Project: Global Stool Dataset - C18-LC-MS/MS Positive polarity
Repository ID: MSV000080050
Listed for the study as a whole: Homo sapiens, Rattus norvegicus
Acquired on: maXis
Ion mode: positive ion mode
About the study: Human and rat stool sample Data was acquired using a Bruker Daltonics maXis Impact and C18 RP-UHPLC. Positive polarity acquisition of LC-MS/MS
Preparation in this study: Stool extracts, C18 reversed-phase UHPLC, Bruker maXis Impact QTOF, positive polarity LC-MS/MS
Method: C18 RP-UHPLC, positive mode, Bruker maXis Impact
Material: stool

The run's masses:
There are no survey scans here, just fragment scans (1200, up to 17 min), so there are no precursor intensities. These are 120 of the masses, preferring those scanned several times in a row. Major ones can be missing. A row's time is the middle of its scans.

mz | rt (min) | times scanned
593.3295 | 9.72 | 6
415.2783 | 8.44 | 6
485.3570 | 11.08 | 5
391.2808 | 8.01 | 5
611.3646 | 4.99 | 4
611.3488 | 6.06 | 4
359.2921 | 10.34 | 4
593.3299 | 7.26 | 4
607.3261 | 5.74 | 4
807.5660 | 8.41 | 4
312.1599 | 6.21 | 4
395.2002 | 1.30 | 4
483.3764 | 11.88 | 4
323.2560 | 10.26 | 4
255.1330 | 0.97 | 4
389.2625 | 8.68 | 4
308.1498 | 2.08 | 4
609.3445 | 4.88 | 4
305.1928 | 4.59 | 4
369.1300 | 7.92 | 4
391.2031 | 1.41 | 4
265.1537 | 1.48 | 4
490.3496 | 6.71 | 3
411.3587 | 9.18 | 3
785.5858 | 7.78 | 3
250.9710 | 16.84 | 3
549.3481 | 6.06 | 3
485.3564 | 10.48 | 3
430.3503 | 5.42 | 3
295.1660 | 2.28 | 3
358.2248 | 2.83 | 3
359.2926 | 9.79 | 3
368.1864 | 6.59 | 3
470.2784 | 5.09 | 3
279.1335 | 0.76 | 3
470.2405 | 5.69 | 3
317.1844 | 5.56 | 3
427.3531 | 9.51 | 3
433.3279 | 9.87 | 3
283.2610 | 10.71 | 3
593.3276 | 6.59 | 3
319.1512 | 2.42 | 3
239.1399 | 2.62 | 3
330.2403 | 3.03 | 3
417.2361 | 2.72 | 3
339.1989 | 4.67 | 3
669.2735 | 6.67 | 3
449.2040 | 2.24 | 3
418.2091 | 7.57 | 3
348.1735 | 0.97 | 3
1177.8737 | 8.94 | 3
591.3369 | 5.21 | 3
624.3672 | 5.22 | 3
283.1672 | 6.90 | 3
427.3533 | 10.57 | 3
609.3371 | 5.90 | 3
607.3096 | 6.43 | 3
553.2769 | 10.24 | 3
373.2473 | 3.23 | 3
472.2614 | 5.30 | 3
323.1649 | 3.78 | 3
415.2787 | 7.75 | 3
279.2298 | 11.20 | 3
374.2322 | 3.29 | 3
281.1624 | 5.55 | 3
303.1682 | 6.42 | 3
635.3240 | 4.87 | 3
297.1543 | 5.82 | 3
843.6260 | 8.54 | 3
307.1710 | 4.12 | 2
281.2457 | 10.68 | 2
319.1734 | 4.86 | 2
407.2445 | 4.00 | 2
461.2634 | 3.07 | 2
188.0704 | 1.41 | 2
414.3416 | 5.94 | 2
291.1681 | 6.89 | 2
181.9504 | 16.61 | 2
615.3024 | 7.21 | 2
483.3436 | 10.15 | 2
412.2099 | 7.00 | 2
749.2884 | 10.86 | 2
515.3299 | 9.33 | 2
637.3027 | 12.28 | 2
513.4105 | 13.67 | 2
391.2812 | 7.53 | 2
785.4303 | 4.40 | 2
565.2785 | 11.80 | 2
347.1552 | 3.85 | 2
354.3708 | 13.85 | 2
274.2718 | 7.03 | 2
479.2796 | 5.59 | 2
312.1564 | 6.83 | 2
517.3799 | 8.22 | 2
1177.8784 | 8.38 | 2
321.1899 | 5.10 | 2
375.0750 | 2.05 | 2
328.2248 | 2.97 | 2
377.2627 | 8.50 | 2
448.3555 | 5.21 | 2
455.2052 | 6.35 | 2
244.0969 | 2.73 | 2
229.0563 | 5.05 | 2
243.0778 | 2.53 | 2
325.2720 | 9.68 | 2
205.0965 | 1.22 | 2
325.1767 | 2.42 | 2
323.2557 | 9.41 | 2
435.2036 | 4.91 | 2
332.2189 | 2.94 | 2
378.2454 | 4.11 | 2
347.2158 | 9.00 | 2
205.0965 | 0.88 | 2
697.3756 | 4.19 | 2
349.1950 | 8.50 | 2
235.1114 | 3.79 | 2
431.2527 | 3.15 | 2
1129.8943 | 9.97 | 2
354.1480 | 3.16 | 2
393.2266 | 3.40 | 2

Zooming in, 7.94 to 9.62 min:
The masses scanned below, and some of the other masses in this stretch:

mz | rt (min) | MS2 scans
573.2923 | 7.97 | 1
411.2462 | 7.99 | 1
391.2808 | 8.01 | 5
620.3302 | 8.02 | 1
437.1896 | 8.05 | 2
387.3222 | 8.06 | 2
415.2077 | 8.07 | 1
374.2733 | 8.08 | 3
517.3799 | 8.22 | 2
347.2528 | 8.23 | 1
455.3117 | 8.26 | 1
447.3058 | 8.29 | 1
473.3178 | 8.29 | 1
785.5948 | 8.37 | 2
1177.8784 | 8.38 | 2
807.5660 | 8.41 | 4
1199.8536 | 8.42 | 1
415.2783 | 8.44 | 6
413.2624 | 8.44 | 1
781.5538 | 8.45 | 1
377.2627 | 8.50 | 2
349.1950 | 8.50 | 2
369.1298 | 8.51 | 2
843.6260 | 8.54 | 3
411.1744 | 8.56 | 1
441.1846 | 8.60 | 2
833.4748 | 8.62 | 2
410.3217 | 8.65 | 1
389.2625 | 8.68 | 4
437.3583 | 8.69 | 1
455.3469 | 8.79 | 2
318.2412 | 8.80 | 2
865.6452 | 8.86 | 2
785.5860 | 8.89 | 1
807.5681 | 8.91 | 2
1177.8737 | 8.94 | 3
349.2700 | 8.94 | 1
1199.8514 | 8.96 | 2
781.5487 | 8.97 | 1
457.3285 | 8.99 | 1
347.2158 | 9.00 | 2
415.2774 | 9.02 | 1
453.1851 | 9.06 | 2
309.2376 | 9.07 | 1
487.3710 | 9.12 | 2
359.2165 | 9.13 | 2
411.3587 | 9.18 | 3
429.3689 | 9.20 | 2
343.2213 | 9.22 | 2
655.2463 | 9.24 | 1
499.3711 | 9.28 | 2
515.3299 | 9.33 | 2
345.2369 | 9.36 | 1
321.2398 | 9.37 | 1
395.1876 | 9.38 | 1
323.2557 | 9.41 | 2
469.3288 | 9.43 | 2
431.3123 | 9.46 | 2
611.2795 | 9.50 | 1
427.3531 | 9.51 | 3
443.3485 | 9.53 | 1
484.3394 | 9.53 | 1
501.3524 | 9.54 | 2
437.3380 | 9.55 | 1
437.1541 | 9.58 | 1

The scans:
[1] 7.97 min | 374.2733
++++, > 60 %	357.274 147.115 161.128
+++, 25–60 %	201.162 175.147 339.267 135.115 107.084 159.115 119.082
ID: Best ion formula, uncertain: C24H37O3+. The selected precursor is its M+1 isotope peak.

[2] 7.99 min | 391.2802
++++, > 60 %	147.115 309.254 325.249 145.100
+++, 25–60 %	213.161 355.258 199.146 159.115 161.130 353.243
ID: Tentatively 12-Ketolithocholic acid, CC(CCC(=O)O)C1CCC2C3CCC4CC(O)CCC4(C)C3CC(=O)C12C (C24H38O4, [M+H]+). Confidence 0.52. Likely class: Steroids and steroid derivatives.
Annotated peaks: 355.258: C24H35O2+ loss of 2 H2O; 325.249: C23H33O+; 309.254: C23H33+; 213.161: C16H21+; 199.146: C15H19+; 161.130: C12H17+; 159.115: C12H15+; 147.115: C11H15+; 145.100: C11H13+
Possible structures for C24H38O4 [M+H]+ (probability): 12-Ketolithocholic acid, CC(CCC(=O)O)C1CCC2C3CCC4CC(O)CCC4(C)C3CC(=O)C12C, p=52%; 7beta-Hydroxy-12-oxo-5beta-cholan-24-oic Acid, CC(CCC(=O)O)C1CCC2C3C(O)CC4CCCCC4(C)C3CC(=O)C12C, p=4%; none of these, p=44%

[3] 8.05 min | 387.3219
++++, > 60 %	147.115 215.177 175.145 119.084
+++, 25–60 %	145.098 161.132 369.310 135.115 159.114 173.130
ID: Ion formula C26H43O2+; adduct and structure open. Confidence 0.98. Likely class: Steroids and steroid derivatives.
Annotated peaks: 215.177: C16H23+; 161.132: C12H17+; 147.115: C11H15+; 135.115: C10H15+; 119.084: C9H11+

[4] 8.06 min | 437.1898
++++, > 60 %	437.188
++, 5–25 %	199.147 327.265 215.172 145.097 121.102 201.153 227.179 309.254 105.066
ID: Best ion formula, uncertain: C24H30NaO6+. This scan alone may not settle the call.

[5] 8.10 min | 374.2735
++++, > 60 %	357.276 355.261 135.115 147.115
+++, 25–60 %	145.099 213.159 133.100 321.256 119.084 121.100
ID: Best ion formula, uncertain: C24H37O3+. The selected precursor is its M+1 isotope peak.

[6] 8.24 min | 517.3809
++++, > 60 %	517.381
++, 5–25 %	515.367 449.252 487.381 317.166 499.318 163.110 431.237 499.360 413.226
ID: No confident formula. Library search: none.

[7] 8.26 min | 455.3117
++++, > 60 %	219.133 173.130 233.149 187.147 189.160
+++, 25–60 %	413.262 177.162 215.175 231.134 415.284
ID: No confident formula. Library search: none.

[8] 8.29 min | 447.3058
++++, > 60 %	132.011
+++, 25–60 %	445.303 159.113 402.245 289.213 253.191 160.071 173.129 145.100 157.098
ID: Best ion formula, uncertain: C27H43O5+. Much of the strong signal is not assigned to this ion.

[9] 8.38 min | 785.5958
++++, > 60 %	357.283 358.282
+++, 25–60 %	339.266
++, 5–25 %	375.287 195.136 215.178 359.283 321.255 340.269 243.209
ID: No confident formula. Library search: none.

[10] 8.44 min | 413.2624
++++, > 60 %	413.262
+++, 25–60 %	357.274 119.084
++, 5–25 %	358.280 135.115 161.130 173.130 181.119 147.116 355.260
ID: Ion formula C24H38NaO4+; adduct and structure open. Confidence 1.00. Likely class: Steroids and steroid derivatives.
Annotated peaks: 413.262: C24H38NaO4+ precursor; 181.119: C9H18NaO2+; 147.116: C11H15+; 135.115: C10H15+; 119.084: C9H11+

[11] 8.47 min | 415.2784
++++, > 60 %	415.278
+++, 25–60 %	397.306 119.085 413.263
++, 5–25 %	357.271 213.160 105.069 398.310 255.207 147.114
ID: Ion formula C24H40NaO4+; adduct and structure open. Confidence 1.00. Likely class: Steroids and steroid derivatives.
Annotated peaks: 415.278: C24H40NaO4+ precursor; 119.085: C9H11+; 105.069: C8H9+

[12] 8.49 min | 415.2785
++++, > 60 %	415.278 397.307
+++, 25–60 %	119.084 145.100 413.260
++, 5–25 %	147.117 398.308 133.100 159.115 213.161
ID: Ion formula C24H40NaO4+; adduct and structure open. Confidence 1.00. Likely class: Steroids and steroid derivatives.
Annotated peaks: 415.278: C24H40NaO4+ precursor; 159.115: C12H15+; 145.100: C11H13+; 133.100: C10H13+; 119.084: C9H11+

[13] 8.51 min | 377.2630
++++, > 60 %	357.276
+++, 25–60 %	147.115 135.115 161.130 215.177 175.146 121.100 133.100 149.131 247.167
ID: Best ion formula, uncertain: C23H37O4+. Confidence 0.79.
Annotated peaks: 247.167: C16H23O2+; 215.177: C16H23+; 175.146: C13H19+; 161.130: C12H17+; 149.131: C11H17+; 147.115: C11H15+; 135.115: C10H15+; 133.100: C10H13+; 121.100: C9H13+

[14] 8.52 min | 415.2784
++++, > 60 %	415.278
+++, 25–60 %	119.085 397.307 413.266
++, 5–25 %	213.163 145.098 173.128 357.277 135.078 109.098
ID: [M+Na]+ of C24H40O4; probably ChenoDeoxyCholic acid, CC(CCC(=O)O)C1CCC2C3C(O)CC4CC(O)CCC4(C)C3CCC12C or a near isomer. Confidence 0.83. Likely class: Steroids and steroid derivatives.
Annotated peaks: 415.278: C24H40NaO4+ precursor; 357.277: C24H37O2+; 213.163: C16H21+; 135.078: C7H12NaO+; 119.085: C9H11+
Possible structures for C24H40O4 [M+Na]+ (probability): ChenoDeoxyCholic acid, CC(CCC(=O)O)C1CCC2C3C(O)CC4CC(O)CCC4(C)C3CCC12C, p=20%; Deoxycholic acid, CC(CCC(=O)O)C1CCC2C3CCC4CC(O)CCC4(C)C3CC(O)C12C, p=10%; CC(CCC(=O)O)C1CCC2C3CCC4CC(O)CCC4(C)C3C(O)CC12C, p=5%; CC(CCC(=O)O)C1CC(O)C2C3CCC4CC(O)CCC4(C)C3CCC12C, p=5%; COC(=O)CC(C)C1CCC2C3C(O)CC4CC(O)CCC4(C)C3CCC12C, p=4%; none of these, p=56%

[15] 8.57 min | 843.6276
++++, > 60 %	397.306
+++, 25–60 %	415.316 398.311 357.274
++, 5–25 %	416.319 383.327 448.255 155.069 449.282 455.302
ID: No confident formula. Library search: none.

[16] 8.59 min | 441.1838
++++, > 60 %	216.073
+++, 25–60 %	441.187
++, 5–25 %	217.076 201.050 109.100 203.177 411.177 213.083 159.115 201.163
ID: [M+Na]+ of C23H30O7; probably C=CCc1cc(OC)c(OC(C)C(O)c2cc(OC)c(OC)c(OC)c2)c(OC)c1 or a near isomer. Confidence 0.76.
Annotated peaks: 441.187: C23H30NaO7+ precursor; 411.177: C22H28NaO6+ loss of CH2O; 216.073: C11H13NaO3+•; 203.177: C15H23+; 201.163: C15H21+; 201.050: C10H10NaO3+; 109.100: C8H13+
Possible structures for C23H30O7 [M+Na]+ (probability): C=CCc1cc(OC)c(OC(C)C(O)c2cc(OC)c(OC)c(OC)c2)c(OC)c1, p=47%; CC=Cc1cc(OC)c(OC(C)C(O)c2cc(OC)c(OC)c(OC)c2)c(OC)c1, p=20%; C=CCc1cc(OC)c(OC(CO)Cc2cc(OC)c(OC)c(OC)c2)c(OC)c1, p=4%; none of these, p=29%

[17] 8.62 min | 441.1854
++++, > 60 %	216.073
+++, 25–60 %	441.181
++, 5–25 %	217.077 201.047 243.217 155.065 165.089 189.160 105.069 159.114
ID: [M+Na]+ of C23H30O7; probably C=CCc1cc(OC)c(OC(C)C(O)c2cc(OC)c(OC)c(OC)c2)c(OC)c1 or a near isomer. Confidence 0.76.
Annotated peaks: 441.181: C23H30NaO7+ precursor; 216.073: C11H13NaO3+•; 165.089: C10H13O2+; 105.069: C8H9+
Possible structures for C23H30O7 [M+Na]+ (probability): C=CCc1cc(OC)c(OC(C)C(O)c2cc(OC)c(OC)c(OC)c2)c(OC)c1, p=47%; CC=Cc1cc(OC)c(OC(C)C(O)c2cc(OC)c(OC)c(OC)c2)c(OC)c1, p=14%; C=CCc1cc(OC)c(OC(CO)Cc2cc(OC)c(OC)c(OC)c2)c(OC)c1, p=4%; none of these, p=35%

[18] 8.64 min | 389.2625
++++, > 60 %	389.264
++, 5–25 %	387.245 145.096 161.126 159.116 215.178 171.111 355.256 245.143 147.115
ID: Fragments with one fitting formula: 159.116 C12H15+, 147.115 C11H15+. No confident formula. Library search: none.

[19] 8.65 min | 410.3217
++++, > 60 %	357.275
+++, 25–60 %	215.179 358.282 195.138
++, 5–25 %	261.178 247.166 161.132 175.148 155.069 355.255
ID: Best ion formula, uncertain: C24H44NO4+.

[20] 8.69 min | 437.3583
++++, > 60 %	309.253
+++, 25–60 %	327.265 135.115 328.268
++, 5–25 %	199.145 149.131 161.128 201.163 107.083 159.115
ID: Likely formula C27H48O4 ([M+H]+, ion C27H49O4+). Much of the strong signal is not assigned to this ion.

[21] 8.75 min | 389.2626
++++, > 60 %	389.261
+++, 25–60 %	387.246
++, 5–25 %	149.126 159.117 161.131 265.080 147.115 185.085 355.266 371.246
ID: Fragments with one fitting formula: 161.131 C12H17+. No confident formula. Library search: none.

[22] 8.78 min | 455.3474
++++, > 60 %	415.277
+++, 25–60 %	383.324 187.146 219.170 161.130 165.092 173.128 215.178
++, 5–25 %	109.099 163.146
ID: Ion formula C30H47O3+; adduct and structure open. Much of the strong signal is not assigned to this ion.

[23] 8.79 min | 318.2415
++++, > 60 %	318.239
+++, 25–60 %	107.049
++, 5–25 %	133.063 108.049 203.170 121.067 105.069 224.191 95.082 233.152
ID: Likely formula C20H31NO2 ([M+H]+, ion C20H32NO2+).

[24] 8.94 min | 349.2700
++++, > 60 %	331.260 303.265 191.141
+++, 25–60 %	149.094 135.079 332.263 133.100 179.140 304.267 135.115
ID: Ion formula C22H37O3+; adduct and structure open. Confidence 1.00.
Annotated peaks: 331.260: C22H35O2+ loss of H2O; 303.265: C21H35O+ loss of CH2O2; 191.141: C13H19O+; 149.094: C10H13O+; 135.115: C10H15+; 135.079: C9H11O+; 133.100: C10H13+

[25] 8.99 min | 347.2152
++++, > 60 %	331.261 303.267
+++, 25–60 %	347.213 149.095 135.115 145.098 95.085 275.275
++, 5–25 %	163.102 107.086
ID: Fragments with one fitting formula: 149.095 C10H13O+, 135.115 C10H15+, 107.086 C8H11+, 95.085 C7H11+. No confident formula. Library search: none.

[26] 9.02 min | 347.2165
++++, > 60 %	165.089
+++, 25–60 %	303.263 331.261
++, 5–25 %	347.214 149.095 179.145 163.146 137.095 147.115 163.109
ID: No confident formula. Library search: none.

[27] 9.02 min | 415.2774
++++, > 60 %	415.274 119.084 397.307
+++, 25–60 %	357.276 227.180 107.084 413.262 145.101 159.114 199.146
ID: Fragments with one fitting formula: 145.101 C11H13+, 119.084 C9H11+. No confident formula. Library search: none.

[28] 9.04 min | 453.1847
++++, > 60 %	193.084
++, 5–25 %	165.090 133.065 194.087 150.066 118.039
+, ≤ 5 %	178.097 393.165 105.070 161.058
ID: C24H30O7, [M+Na]+: 2-(4-Allyl-2,6-dimethoxyphenoxy)-1-(3,4-dimethoxyphenyl)propyl acetate or an isomer (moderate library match). C(C)(=O)OC(c1ccc(OC)c(OC)c1)C(C)Oc1c(OC)cc(CC=C)cc1OC.
Annotated peaks: 393.165: C22H26NaO5+ loss of C2H4O2; 193.084: C11H13O3+; 165.090: C10H13O2+; 161.058: C10H9O2+; 133.065: C9H9O+; 105.070: C8H9+

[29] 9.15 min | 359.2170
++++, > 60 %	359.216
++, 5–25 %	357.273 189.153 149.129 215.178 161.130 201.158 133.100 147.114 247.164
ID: Likely formula C20H32O4 ([M+Na]+, ion C20H32NaO4+). Confidence 0.79.
Annotated peaks: 359.216: C20H32NaO4+ precursor; 247.164: C14H24NaO2+; 215.178: C16H23+; 161.130: C12H17+; 133.100: C10H13+
Possible structures for C20H32O4 [M+Na]+ (probability): Dihydroagathic acid, C=C1CCC2C(C)(C(=O)O)CCCC2(C)C1CCC(C)CC(=O)O, p=22%; none of these, p=78%

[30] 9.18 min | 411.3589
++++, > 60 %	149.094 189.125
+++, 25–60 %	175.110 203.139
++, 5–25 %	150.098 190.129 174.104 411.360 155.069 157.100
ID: Best ion formula, uncertain: C29H47O+. This scan alone may not settle the call. Confidence 0.75.
Annotated peaks: 411.360: C29H47O+ precursor; 189.125: C13H17O+; 175.110: C12H15O+; 157.100: C12H13+; 149.094: C10H13O+
Possible structures for C29H46O [M+H]+ (probability): Stigmasta-4,6-dien-3-one, CCC(CCC(C)C1CCC2C3C=CC4=CC(=O)CCC4(C)C3CCC12C)C(C)C, p=10%; CC(C)=CCCC(C)CCCC(C)=CCCC1(C)CCc2cc(C)c(C)c(C)c2O1, p=9%; none of these, p=81%

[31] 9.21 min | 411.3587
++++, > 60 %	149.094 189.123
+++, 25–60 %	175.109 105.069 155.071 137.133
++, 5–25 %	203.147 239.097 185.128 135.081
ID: Best ion formula, uncertain: C29H47O+. Much of the strong signal is not assigned to this ion.

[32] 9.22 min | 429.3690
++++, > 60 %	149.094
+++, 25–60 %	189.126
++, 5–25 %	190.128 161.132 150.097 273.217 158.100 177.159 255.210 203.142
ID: Best ion formula, uncertain: C29H49O2+. Much of the strong signal is not assigned to this ion.

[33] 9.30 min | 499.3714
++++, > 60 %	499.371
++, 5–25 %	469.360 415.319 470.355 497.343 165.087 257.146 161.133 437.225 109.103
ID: Best ion formula, uncertain: C30H52NaO4+.

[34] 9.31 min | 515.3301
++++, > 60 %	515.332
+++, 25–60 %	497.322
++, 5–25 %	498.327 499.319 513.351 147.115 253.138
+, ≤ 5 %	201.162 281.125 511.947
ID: Best ion formula, uncertain: C29H48NaO6+. Confidence 0.80.
Annotated peaks: 515.332: C29H48NaO6+ precursor; 497.322: C29H46NaO5+ loss of H2O; 253.138: C12H22NaO4+; 201.162: C15H21+

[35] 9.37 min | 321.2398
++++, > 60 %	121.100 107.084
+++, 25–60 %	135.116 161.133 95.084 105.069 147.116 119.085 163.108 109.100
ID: Ion formula C20H33O3+; adduct and structure open. Confidence 1.00.
Annotated peaks: 147.116: C11H15+; 135.116: C10H15+; 121.100: C9H13+; 119.085: C9H11+; 109.100: C8H13+; 107.084: C8H11+; 105.069: C8H9+; 95.084: C7H11+

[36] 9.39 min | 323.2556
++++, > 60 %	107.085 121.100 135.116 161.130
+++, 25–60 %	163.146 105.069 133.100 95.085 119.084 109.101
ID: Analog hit: FA 18:2;O | [M+H]+ | delta +26.0157 | +C2H2. Ion C20H35O3+, neutral C20H34O3. Reads as C2H2 more (two carbons and a double bond). The scaffold is a hypothesis.
Annotated peaks: 135.116: C10H15+; 133.100: C10H13+; 121.100: C9H13+; 119.084: C9H11+; 109.101: C8H13+; 107.085: C8H11+; 105.069: C8H9+; 95.085: C7H11+

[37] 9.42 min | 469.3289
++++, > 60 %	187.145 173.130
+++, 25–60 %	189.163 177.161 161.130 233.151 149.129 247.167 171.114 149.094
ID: Ion formula C30H45O4+; adduct and structure open. This scan alone may not settle the call. Confidence 0.94.
Annotated peaks: 247.167: C16H23O2+; 233.151: C15H21O2+; 189.163: C14H21+; 177.161: C13H21+; 173.130: C13H17+; 161.130: C12H17+; 149.094: C10H13O+

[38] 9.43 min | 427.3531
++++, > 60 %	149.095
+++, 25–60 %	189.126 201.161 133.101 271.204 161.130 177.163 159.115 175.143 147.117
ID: Likely formula C29H46O2 ([M+H]+, ion C29H47O2+).

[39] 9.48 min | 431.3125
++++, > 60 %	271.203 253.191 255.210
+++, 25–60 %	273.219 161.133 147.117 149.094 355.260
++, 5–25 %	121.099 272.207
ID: Ion formula C27H43O4+; adduct and structure open. This scan alone may not settle the call.

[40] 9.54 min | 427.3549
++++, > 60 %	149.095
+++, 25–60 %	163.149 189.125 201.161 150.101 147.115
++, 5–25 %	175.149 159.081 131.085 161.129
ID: Best ion formula, uncertain: C29H47O2+. Much of the strong signal is not assigned to this ion.

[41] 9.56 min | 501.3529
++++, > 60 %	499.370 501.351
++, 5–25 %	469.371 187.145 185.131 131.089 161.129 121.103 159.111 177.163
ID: Best ion formula, uncertain: C31H49O5+.

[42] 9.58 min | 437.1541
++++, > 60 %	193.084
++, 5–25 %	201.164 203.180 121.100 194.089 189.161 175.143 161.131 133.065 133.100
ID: Best ion formula, uncertain: C23H26NaO7+. Confidence 0.79.
Annotated peaks: 193.084: C11H13O3+; 189.161: C14H21+; 161.131: C12H17+; 133.100: C10H13+; 133.065: C9H9O+; 121.100: C9H13+
Possible structures for C23H26O7 [M+Na]+ (probability): C=CCc1cc(OC)c(OC(C)C(OC(C)=O)c2ccc3c(c2)OCO3)c(OC)c1, p=24%; CC=Cc1cc(OC)c(OC(C)C(OC(C)=O)c2ccc3c(c2)OCO3)c(OC)c1, p=9%; none of these, p=67%

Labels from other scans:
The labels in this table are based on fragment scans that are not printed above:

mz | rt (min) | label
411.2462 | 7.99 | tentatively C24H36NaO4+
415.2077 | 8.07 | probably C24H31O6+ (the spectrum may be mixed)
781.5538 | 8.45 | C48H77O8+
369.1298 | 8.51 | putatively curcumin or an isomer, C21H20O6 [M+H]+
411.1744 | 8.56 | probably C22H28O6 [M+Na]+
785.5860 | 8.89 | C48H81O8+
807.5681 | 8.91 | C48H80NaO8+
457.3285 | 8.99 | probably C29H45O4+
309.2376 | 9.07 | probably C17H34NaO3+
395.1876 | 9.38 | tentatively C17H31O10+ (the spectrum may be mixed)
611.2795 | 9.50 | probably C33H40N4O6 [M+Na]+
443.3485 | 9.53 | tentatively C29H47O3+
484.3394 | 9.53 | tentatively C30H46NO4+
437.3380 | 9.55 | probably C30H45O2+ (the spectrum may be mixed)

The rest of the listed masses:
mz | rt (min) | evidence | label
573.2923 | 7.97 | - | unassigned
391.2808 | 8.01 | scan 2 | tentatively 12-Ketolithocholic acid, C24H38O4 [M+H]+
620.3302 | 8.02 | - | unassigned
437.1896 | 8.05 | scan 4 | tentatively C24H30NaO6+
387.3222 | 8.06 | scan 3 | C26H43O2+
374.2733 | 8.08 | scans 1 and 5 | perhaps an isotope peak of C24H37O3+
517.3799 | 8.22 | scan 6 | unassigned
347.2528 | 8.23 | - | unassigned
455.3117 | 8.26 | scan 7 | unassigned
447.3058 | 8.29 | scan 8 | tentatively C27H43O5+ (the spectrum may be mixed)
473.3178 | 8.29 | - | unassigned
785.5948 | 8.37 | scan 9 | unassigned
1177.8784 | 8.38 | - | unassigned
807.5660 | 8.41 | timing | probably [2M+Na]+ of the molecule that gives 415.2783 (likely ChenoDeoxyCholic acid or an isomer)
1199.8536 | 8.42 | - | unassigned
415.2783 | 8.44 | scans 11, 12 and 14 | likely ChenoDeoxyCholic acid or an isomer, C24H40O4 [M+Na]+
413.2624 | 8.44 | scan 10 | C24H38NaO4+
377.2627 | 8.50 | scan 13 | tentatively C23H37O4+
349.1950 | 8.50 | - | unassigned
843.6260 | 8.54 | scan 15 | unassigned
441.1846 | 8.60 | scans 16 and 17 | likely C=CCc1cc(OC)c(OC(C)C(O)c2cc(OC)c(OC)c(OC)c2)c(OC)c1 or an isomer, C23H30O7 [M+Na]+
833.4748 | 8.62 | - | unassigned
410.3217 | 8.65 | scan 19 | tentatively C24H44NO4+
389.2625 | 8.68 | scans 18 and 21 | unassigned
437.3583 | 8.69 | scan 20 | probably C27H48O4 [M+H]+ (the spectrum may be mixed)
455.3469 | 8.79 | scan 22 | probably C30H47O3+ (the spectrum may be mixed)
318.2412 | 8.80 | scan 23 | probably C20H31NO2 [M+H]+
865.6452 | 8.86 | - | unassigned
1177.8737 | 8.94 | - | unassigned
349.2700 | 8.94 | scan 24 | C22H37O3+
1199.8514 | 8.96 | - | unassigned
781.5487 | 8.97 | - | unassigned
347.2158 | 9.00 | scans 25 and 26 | unassigned
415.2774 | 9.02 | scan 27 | unassigned
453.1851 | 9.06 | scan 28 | tentatively 2-(4-Allyl-2,6-dimethoxyphenoxy)-1-(3,4-dimethoxyphenyl)propyl acetate or an isomer, C24H30O7 [M+Na]+
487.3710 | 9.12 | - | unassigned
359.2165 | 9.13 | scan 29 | probably C20H32O4 [M+Na]+
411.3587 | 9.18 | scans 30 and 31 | tentatively C29H47O+
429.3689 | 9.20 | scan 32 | tentatively C29H49O2+ (the spectrum may be mixed)
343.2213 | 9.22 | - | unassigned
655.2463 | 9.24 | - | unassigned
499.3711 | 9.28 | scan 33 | tentatively C30H52NaO4+
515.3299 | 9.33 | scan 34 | tentatively C29H48NaO6+
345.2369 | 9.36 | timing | probably [M+Na]+ of the molecule that gives 323.2557 (C20H34O3)
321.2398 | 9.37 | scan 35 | C20H33O3+
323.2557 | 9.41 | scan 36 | probably C20H34O3 [M+H]+
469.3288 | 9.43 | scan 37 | probably C30H45O4+
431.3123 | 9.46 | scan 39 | probably C27H43O4+
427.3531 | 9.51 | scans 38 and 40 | probably C29H46O2 [M+H]+
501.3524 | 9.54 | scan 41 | tentatively C31H49O5+
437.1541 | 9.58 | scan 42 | tentatively C23H26NaO7+

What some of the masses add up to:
- At 8.44 min, 2 masses probably come from one molecule, likely ChenoDeoxyCholic acid or an isomer (C24H40O4): 415.2783 [M+Na]+ and 807.5660 [2M+Na]+.
- At 9.41 min, 2 masses probably come from one molecule, C20H34O3: 323.2557 [M+H]+ and 345.2369 [M+Na]+.